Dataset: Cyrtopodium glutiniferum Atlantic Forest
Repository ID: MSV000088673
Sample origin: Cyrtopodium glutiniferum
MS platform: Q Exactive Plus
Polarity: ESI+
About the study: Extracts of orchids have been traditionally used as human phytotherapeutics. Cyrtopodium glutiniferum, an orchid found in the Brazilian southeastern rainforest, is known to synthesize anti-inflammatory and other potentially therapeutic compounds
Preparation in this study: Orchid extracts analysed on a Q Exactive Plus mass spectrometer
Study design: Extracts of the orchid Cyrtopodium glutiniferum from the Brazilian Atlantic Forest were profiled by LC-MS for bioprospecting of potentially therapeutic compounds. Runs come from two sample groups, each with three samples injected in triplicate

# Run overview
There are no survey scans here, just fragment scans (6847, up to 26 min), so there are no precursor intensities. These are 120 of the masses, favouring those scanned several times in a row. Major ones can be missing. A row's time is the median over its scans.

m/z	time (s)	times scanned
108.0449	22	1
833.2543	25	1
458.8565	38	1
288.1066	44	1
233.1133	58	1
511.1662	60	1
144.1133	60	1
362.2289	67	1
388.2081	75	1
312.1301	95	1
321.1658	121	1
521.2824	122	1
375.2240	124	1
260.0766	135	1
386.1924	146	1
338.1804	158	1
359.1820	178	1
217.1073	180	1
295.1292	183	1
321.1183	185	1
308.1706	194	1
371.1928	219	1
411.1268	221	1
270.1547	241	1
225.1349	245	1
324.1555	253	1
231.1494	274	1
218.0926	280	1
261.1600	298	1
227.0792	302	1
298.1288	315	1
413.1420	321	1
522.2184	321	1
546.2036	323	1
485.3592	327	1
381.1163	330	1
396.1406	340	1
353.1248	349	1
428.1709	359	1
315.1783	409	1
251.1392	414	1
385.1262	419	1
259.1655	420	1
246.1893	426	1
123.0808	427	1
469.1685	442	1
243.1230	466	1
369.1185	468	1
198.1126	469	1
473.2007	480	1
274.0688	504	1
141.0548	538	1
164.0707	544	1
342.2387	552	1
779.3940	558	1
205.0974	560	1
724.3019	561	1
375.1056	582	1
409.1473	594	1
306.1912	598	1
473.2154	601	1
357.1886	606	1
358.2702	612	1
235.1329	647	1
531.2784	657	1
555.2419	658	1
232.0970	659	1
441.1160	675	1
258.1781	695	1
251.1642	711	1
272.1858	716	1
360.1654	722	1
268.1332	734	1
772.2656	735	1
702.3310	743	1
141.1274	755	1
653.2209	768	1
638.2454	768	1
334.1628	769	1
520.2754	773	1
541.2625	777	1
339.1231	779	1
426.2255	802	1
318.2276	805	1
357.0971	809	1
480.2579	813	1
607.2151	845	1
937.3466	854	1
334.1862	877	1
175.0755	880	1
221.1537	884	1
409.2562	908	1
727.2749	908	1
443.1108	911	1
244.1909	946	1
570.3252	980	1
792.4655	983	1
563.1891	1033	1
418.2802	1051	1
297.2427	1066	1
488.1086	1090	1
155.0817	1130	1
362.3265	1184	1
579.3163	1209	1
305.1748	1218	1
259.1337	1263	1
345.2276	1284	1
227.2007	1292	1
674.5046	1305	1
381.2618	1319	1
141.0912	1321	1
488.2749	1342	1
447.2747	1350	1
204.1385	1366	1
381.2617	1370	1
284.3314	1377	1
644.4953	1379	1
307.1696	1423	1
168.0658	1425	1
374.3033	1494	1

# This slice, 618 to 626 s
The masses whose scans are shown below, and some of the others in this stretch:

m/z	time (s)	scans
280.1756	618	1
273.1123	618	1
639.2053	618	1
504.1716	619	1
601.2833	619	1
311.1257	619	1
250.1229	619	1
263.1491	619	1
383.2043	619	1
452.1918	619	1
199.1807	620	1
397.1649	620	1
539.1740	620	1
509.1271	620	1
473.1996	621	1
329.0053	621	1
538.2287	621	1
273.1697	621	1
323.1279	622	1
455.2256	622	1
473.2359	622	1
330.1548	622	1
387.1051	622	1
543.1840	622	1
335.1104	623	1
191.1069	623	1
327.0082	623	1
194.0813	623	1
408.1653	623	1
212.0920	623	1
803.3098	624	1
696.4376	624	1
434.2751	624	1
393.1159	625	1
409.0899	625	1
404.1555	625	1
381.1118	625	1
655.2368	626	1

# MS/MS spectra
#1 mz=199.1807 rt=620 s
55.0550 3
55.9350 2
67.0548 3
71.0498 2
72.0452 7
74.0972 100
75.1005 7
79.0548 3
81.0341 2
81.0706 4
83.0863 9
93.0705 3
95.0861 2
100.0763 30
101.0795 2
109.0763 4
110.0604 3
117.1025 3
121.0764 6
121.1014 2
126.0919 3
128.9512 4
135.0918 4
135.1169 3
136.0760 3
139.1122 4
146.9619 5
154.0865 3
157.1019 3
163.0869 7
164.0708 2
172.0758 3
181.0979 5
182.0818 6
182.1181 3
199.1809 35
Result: C11H23N2O+; most likely C11H22N2O as [M+H]+. No structure assigned. Confidence 0.96. Class: Organic carbonic acids and derivatives.
Peak formulas, by exact mass:
72.0452: C3H6NO+
74.0972: C4H12N+
81.0706: C6H9+
83.0863: C6H11+
100.0763: C5H10NO+
109.0763: C6H9N2+
139.1122: C9H15O+
199.1809: C11H23N2O+ precursor
Structure candidates for C11H22N2O [M+H]+, most likely first:
16% 3-cyclohexyl-1,1-diethylurea, CCN(CC)C(=O)NC1CCCCC1
5% 3-(cyclopentylmethyl)-1,1-diethylurea, CCN(CC)C(=O)NCC1CCCC1
79% something else

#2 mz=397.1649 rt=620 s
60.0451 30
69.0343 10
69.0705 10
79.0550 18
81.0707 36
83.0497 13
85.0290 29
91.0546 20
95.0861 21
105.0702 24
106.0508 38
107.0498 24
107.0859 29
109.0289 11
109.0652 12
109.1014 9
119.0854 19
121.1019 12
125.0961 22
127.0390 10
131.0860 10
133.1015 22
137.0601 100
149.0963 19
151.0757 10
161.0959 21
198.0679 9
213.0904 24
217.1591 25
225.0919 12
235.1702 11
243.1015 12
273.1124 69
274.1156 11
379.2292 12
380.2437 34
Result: C23H25O6+; most likely C23H24O6 as [M+H]+. No structure assigned. Confidence 0.77.
Peak formulas, by exact mass:
69.0343: C4H5O+
69.0705: C5H9+
79.0550: C6H7+
81.0707: C6H9+
83.0497: C5H7O+
85.0290: C4H5O2+
91.0546: C7H7+
95.0861: C7H11+
105.0702: C8H9+
107.0498: C7H7O+
107.0859: C8H11+
109.0289: C6H5O2+
109.0652: C7H9O+
109.1014: C8H13+
119.0854: C9H11+
121.1019: C9H13+
125.0961: C8H13O+
127.0390: C6H7O3+
131.0860: C10H11+
133.1015: C10H13+
137.0601: C8H9O2+
149.0963: C10H13O+
151.0757: C9H11O2+
161.0959: C11H13O+
217.1591: C15H21O+
225.0919: C15H13O2+
273.1124: C16H17O4+

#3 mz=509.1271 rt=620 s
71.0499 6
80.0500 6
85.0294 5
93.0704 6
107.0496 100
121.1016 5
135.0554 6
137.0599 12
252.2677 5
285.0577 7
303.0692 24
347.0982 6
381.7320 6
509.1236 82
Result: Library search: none. No formula scored well. Small ions: 135.0554 C7H7N2O+, 121.1016 C9H13+, 107.0496 C7H7O+, 93.0704 C7H9+, 80.0500 C5H6N+.

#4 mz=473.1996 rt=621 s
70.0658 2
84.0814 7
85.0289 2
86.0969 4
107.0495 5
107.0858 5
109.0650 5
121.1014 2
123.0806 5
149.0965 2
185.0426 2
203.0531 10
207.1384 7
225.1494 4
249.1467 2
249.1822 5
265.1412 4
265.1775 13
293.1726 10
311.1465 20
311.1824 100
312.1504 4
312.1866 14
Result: Composition C20H34NaO11+; not identified further. A better scan would help confirm this.

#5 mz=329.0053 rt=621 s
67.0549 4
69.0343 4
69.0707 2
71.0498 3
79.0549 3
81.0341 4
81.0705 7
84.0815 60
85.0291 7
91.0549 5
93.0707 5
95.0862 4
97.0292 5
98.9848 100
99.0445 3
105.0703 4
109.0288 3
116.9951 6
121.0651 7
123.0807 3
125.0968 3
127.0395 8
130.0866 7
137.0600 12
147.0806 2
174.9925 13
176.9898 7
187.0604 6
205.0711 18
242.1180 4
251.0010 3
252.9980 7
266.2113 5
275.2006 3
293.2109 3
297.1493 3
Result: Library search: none. No formula scored well. Small ions: 127.0395 C6H7O3+, 121.0651 C8H9O+, 97.0292 C5H5O2+, 85.0291 C4H5O2+, 84.0815 C5H10N+, 81.0705 C6H9+. Often a marker: 84.0815 (lysine or pipecolate immonium); isomers are possible.

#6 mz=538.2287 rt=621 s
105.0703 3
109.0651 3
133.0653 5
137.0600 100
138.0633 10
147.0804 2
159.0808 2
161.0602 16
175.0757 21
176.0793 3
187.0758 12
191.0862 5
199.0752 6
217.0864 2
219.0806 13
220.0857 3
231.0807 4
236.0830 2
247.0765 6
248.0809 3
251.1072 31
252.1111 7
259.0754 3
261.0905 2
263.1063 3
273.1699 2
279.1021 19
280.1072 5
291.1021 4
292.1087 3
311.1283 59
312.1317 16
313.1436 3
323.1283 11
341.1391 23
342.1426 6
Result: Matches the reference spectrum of Dehydrodiconiferyl alcohol 4-O-beta-D-glucopyranoside. Formula C26H32O11, ion [M+NH4]+, structure COc1cc(C2Oc3c(OC)cc(C=CCO)cc3C2CO)ccc1OC1OC(CO)C(O)C(O)C1O. Regioisomers cannot be ruled out by MS2.
Peak formulas, by exact mass:
133.0653: C9H9O+
137.0600: C8H9O2+
147.0804: C10H11O+
159.0808: C11H11O+
161.0602: C10H9O2+
175.0757: C11H11O2+
187.0758: C12H11O2+
191.0862: C15H11+
199.0752: C13H11O2+
217.0864: C13H13O3+
219.0806: C16H11O+
231.0807: C17H11O+
247.0765: C17H11O2+
251.1072: C17H15O2+
279.1021: C18H15O3+
291.1021: C19H15O3+
311.1283: C19H19O4+
341.1391: C20H21O5+

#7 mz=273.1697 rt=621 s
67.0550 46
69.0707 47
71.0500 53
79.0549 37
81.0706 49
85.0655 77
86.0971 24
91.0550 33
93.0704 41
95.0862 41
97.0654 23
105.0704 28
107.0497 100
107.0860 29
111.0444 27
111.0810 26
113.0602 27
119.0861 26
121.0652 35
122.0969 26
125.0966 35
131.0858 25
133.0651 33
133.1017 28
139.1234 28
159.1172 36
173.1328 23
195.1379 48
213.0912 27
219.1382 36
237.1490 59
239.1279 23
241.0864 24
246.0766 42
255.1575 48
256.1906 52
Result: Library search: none. No formula scored well. Precursor loses 2 H2O to 237.1490, 3 H2O to 219.1382. Small ions: 139.1234 C8H15N2+, 125.0966 C8H13O+, 122.0969 C8H12N+, 113.0602 C6H9O2+, 111.0810 C7H11O+, 111.0444 C6H7O2+, 107.0860 C8H11+, 97.0654 C6H9O+, 95.0862 C7H11+, 93.0704 C7H9+, 91.0550 C7H7+, 86.0971 C5H12N+, 85.0655 C5H9O+, 81.0706 C6H9+, 79.0549 C6H7+. Often a marker: 91.0550 (benzyl or tropylium), 86.0971 (leucine or isoleucine immonium); isomers are possible.

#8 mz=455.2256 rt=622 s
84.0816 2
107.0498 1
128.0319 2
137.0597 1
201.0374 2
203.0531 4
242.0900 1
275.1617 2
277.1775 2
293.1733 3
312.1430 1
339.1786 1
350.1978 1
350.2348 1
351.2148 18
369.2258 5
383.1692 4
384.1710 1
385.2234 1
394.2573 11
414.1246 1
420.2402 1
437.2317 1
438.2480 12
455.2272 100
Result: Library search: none. No formula scored well. Precursor loses C3H2O3 to 369.2258, C6H10O5 to 293.1733. Small ions: 84.0816 C5H10N+.

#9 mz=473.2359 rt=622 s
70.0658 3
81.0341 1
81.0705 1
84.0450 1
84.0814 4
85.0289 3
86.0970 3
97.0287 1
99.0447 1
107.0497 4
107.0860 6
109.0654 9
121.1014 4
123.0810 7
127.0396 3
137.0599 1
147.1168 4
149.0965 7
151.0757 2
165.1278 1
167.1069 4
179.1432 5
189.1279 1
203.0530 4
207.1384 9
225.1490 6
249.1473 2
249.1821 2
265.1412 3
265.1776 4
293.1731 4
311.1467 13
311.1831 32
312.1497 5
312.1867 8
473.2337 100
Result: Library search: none. No formula scored well. Precursor loses C6H10O5 to 311.1831, C6H12O6 to 293.1731. Small ions: 149.0965 C10H13O+, 127.0396 C6H7O3+, 123.0810 C8H11O+, 121.1014 C9H13+, 109.0654 C7H9O+, 107.0860 C8H11+, 107.0497 C7H7O+, 86.0970 C5H12N+, 85.0289 C4H5O2+, 84.0814 C5H10N+, 70.0658 C4H8N+.

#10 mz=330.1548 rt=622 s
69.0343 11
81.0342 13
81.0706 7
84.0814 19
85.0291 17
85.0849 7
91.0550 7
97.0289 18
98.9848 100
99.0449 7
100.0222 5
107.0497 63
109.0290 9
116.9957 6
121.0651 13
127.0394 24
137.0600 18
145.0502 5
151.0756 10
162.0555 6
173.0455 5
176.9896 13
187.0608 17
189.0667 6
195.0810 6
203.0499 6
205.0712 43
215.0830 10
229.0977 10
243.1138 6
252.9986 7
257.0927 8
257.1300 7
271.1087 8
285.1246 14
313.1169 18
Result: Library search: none. No formula scored well. Small ions: 173.0455 C7H9O5+, 145.0502 C6H9O4+, 127.0394 C6H7O3+, 121.0651 C8H9O+, 109.0290 C6H5O2+, 107.0497 C7H7O+, 99.0449 C5H7O2+, 97.0289 C5H5O2+, 91.0550 C7H7+, 85.0291 C4H5O2+, 84.0814 C5H10N+, 81.0706 C6H9+, 81.0342 C5H5O+. Often a marker: 84.0814 (lysine or pipecolate immonium); isomers are possible.

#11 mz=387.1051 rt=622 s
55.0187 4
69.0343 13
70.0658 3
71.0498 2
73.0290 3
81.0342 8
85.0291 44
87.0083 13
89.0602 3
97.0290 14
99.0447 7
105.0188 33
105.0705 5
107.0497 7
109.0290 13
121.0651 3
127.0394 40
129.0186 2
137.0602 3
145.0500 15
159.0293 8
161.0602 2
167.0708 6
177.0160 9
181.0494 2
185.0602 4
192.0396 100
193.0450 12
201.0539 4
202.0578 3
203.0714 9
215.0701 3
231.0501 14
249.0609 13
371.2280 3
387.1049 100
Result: Best ion formula, uncertain: C18H20NaO8+. Confidence 0.65.
Peak formulas, by exact mass:
69.0343: C4H5O+
81.0342: C5H5O+
85.0291: C4H5O2+
87.0083: C3H3O3+
97.0290: C5H5O2+
99.0447: C5H7O2+
105.0188: C3H5O4+
105.0705: C8H9+
107.0497: C7H7O+
109.0290: C6H5O2+
127.0394: C6H7O3+
145.0500: C6H9O4+
159.0293: C6H7O5+
167.0708: C9H11O3+
177.0160: C7H6NaO4+
192.0396: C8H9NaO4+•
203.0714: C12H11O3+
231.0501: C9H11O7+
249.0609: C9H13O8+
387.1049: C18H20NaO8+ precursor

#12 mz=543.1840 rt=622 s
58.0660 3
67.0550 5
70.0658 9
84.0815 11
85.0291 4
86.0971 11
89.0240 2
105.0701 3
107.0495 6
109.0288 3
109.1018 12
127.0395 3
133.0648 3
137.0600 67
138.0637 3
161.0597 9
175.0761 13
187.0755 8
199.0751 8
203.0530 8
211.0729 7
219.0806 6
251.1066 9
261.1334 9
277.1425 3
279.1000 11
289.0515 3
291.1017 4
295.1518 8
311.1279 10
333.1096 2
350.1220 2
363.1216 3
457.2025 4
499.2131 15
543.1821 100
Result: Elutes with scan 6, and the two masses fit one molecule, C26H32O11, as [M+NH4]+ there and [M+Na]+ here. Without that clue: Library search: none. No formula scored well. Small ions: 127.0395 C6H7O3+, 109.1018 C8H13+, 107.0495 C7H7O+, 86.0971 C5H12N+, 85.0291 C4H5O2+, 84.0815 C5H10N+, 70.0658 C4H8N+, 67.0550 C5H7+. Often a marker: 86.0971 (leucine or isoleucine immonium), 84.0815 (lysine or pipecolate immonium); isomers are possible.

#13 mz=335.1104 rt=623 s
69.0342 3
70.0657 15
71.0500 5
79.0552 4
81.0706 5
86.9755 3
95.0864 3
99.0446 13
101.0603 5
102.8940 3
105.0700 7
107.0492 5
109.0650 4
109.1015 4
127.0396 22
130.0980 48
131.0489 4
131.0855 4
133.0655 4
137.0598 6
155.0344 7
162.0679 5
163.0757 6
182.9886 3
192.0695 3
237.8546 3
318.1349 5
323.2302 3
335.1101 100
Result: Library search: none. Candidate ion formulas, none certain: C13H15N6O5+ 0.08. Small ions: 155.0344 C7H7O4+, 130.0980 C5H12N3O+, 127.0396 C6H7O3+, 109.1015 C8H13+, 109.0650 C7H9O+, 107.0492 C7H7O+, 105.0700 C8H9+, 101.0603 C5H9O2+, 99.0446 C5H7O2+, 81.0706 C6H9+, 70.0657 C4H8N+, 69.0342 C4H5O+. Often a marker: 70.0657 (proline immonium); isomers are possible.

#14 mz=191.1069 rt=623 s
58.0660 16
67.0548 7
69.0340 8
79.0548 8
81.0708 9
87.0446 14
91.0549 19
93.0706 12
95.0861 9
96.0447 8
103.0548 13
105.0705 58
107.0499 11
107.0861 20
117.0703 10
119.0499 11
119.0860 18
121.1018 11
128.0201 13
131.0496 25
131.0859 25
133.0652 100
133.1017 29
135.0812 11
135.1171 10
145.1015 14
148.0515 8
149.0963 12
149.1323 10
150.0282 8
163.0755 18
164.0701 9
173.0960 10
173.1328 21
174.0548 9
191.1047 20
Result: Composition C12H15O2+; not identified further. Confidence 1.00.
Peak formulas, by exact mass:
67.0548: C5H7+
69.0340: C4H5O+
79.0548: C6H7+
81.0708: C6H9+
87.0446: C4H7O2+
91.0549: C7H7+
93.0706: C7H9+
95.0861: C7H11+
103.0548: C8H7+
105.0705: C8H9+
107.0499: C7H7O+
107.0861: C8H11+
117.0703: C9H9+
119.0499: C8H7O+
119.0860: C9H11+
121.1018: C9H13+
131.0496: C9H7O+
131.0859: C10H11+
133.0652: C9H9O+
133.1017: C10H13+
135.0812: C9H11O+
135.1171: C10H15+
145.1015: C11H13+
149.0963: C10H13O+
163.0755: C10H11O2+
173.0960: C12H13O+

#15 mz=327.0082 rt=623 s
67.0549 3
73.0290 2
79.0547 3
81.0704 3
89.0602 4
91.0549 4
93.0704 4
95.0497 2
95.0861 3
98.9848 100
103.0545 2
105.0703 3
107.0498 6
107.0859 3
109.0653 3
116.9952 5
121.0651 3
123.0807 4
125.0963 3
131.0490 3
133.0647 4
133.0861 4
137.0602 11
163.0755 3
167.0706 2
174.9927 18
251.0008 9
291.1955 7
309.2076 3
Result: Best ion formula, uncertain: C9H19Cl3O4P+.

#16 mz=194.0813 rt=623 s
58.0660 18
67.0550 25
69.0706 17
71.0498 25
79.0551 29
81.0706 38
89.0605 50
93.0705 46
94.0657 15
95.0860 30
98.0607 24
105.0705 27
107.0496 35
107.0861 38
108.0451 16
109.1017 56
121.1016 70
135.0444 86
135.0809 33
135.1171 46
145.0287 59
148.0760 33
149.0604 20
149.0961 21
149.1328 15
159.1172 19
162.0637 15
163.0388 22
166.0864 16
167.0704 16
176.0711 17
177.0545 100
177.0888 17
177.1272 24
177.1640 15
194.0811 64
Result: Composition C10H12NO3+; not identified further. Confidence 0.96.
Peak formulas, by exact mass:
58.0660: C3H8N+
67.0550: C5H7+
69.0706: C5H9+
71.0498: C4H7O+
79.0551: C6H7+
81.0706: C6H9+
89.0605: C4H9O2+
93.0705: C7H9+
94.0657: C6H8N+
95.0860: C7H11+
98.0607: C5H8NO+
105.0705: C8H9+
107.0496: C7H7O+
107.0861: C8H11+
108.0451: C6H6NO+
135.0444: C8H7O2+
135.0809: C9H11O+
145.0287: C9H5O2+
148.0760: C9H10NO+
149.0604: C9H9O2+
163.0388: C9H7O3+
166.0864: C9H12NO2+
167.0704: C9H11O3+
176.0711: C10H10NO2+
177.0545: C10H9O3+
194.0811: C10H12NO3+ precursor

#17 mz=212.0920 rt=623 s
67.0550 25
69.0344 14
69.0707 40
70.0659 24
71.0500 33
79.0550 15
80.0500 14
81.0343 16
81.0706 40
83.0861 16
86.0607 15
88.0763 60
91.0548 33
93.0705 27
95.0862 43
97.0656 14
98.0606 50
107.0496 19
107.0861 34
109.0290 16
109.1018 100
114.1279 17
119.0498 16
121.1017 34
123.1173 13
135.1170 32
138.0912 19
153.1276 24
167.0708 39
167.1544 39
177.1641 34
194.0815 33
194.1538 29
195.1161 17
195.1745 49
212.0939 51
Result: Composition C10H14NO4+; not identified further. Confidence 0.99.
Peak formulas, by exact mass:
67.0550: C5H7+
69.0344: C4H5O+
69.0707: C5H9+
70.0659: C4H8N+
71.0500: C4H7O+
79.0550: C6H7+
80.0500: C5H6N+
81.0343: C5H5O+
81.0706: C6H9+
83.0861: C6H11+
86.0607: C4H8NO+
88.0763: C4H10NO+
91.0548: C7H7+
93.0705: C7H9+
95.0862: C7H11+
97.0656: C6H9O+
98.0606: C5H8NO+
107.0496: C7H7O+
107.0861: C8H11+
109.0290: C6H5O2+
109.1018: C8H13+
119.0498: C8H7O+
121.1017: C9H13+
138.0912: C8H12NO+
167.0708: C9H11O3+
194.0815: C10H12NO3+
212.0939: C10H14NO4+ precursor

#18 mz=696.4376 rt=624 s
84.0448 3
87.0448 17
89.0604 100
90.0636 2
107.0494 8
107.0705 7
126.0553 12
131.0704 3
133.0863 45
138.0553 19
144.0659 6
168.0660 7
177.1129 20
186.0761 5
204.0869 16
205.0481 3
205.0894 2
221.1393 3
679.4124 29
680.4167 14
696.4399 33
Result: [M+NH4]+ of C30H62O16, probably HO-PEG15-OH, OCCOCCOCCOCCOCCOCCOCCOCCOCCOCCOCCOCCOCCOCCOCCO. Confidence 0.72.
Peak formulas, by exact mass:
87.0448: C4H7O2+
89.0604: C4H9O2+ (piece *CCOCCO)
107.0494: C7H7O+
107.0705: C4H11O3+ (piece *OCCOCCO)
133.0863: C6H13O3+ (piece *CCOCCOCCO)
168.0660: C8H10NO3+
177.1129: C8H17O4+ (piece *CCOCCOCCOCCO)
186.0761: C8H12NO4+
204.0869: C8H14NO5+
679.4124: C30H63O16+
696.4399: C30H66NO16+ precursor
Structure candidates for C30H62O16 [M+NH4]+, most likely first:
72% HO-PEG15-OH, OCCOCCOCCOCCOCCOCCOCCOCCOCCOCCOCCOCCOCCOCCOCCO
28% something else

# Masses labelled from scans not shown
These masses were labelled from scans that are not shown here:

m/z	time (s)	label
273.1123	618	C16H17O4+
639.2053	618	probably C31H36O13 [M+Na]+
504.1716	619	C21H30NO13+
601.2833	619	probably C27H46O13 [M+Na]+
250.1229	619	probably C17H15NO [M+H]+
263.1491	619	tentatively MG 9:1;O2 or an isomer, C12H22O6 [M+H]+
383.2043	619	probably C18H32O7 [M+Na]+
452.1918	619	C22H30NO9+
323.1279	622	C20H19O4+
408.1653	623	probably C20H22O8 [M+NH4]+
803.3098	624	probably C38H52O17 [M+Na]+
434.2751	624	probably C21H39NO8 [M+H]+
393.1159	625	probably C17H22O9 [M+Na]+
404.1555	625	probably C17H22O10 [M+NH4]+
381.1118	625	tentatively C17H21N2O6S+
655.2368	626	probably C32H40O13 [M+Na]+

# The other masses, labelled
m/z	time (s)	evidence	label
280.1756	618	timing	probably [M+NH4]+ of the molecule that gives 263.1491 (tentatively MG 9:1;O2 or an isomer)
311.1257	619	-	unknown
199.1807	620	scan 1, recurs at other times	probably C11H22N2O [M+H]+ (perhaps background, or a peak's tail)
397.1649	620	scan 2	probably C23H24O6 [M+H]+
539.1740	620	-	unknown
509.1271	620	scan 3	unknown
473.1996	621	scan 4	probably C20H34NaO11+
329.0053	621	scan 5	unknown
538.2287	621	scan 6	putatively Dehydrodiconiferyl alcohol 4-O-beta-D-glucopyranoside or an isomer, C26H32O11 [M+NH4]+
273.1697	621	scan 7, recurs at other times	unknown (perhaps background, or a peak's tail)
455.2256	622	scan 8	unknown
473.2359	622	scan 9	unknown
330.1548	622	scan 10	unknown
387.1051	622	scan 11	tentatively C18H20NaO8+
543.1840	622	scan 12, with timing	probably [M+Na]+ of the molecule that gives 538.2287 (C26H32O11)
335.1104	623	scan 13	unknown
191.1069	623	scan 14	C12H15O2+
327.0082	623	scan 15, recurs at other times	tentatively C9H19Cl3O4P+ (perhaps background, or a peak's tail)
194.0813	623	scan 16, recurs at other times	C10H12NO3+ (perhaps background, or a peak's tail)
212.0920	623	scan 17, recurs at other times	C10H14NO4+ (perhaps background, or a peak's tail)
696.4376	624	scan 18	likely HO-PEG15-OH, C30H62O16 [M+NH4]+, usually a lab contaminant
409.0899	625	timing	probably [M+K]+ of the molecule that gives 393.1159 (C17H22O9)

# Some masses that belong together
- At 619 s, 2 masses probably come from one molecule, tentatively MG 9:1;O2 or an isomer (C12H22O6): 263.1491 [M+H]+ and 280.1756 [M+NH4]+.
- At 621 s, 2 masses probably come from one molecule, putatively Dehydrodiconiferyl alcohol 4-O-beta-D-glucopyranoside or an isomer (C26H32O11): 538.2287 [M+NH4]+ and 543.1840 [M+Na]+.
- At 625 s, 2 masses probably come from one molecule, C17H22O9: 393.1159 [M+Na]+ and 409.0899 [M+K]+.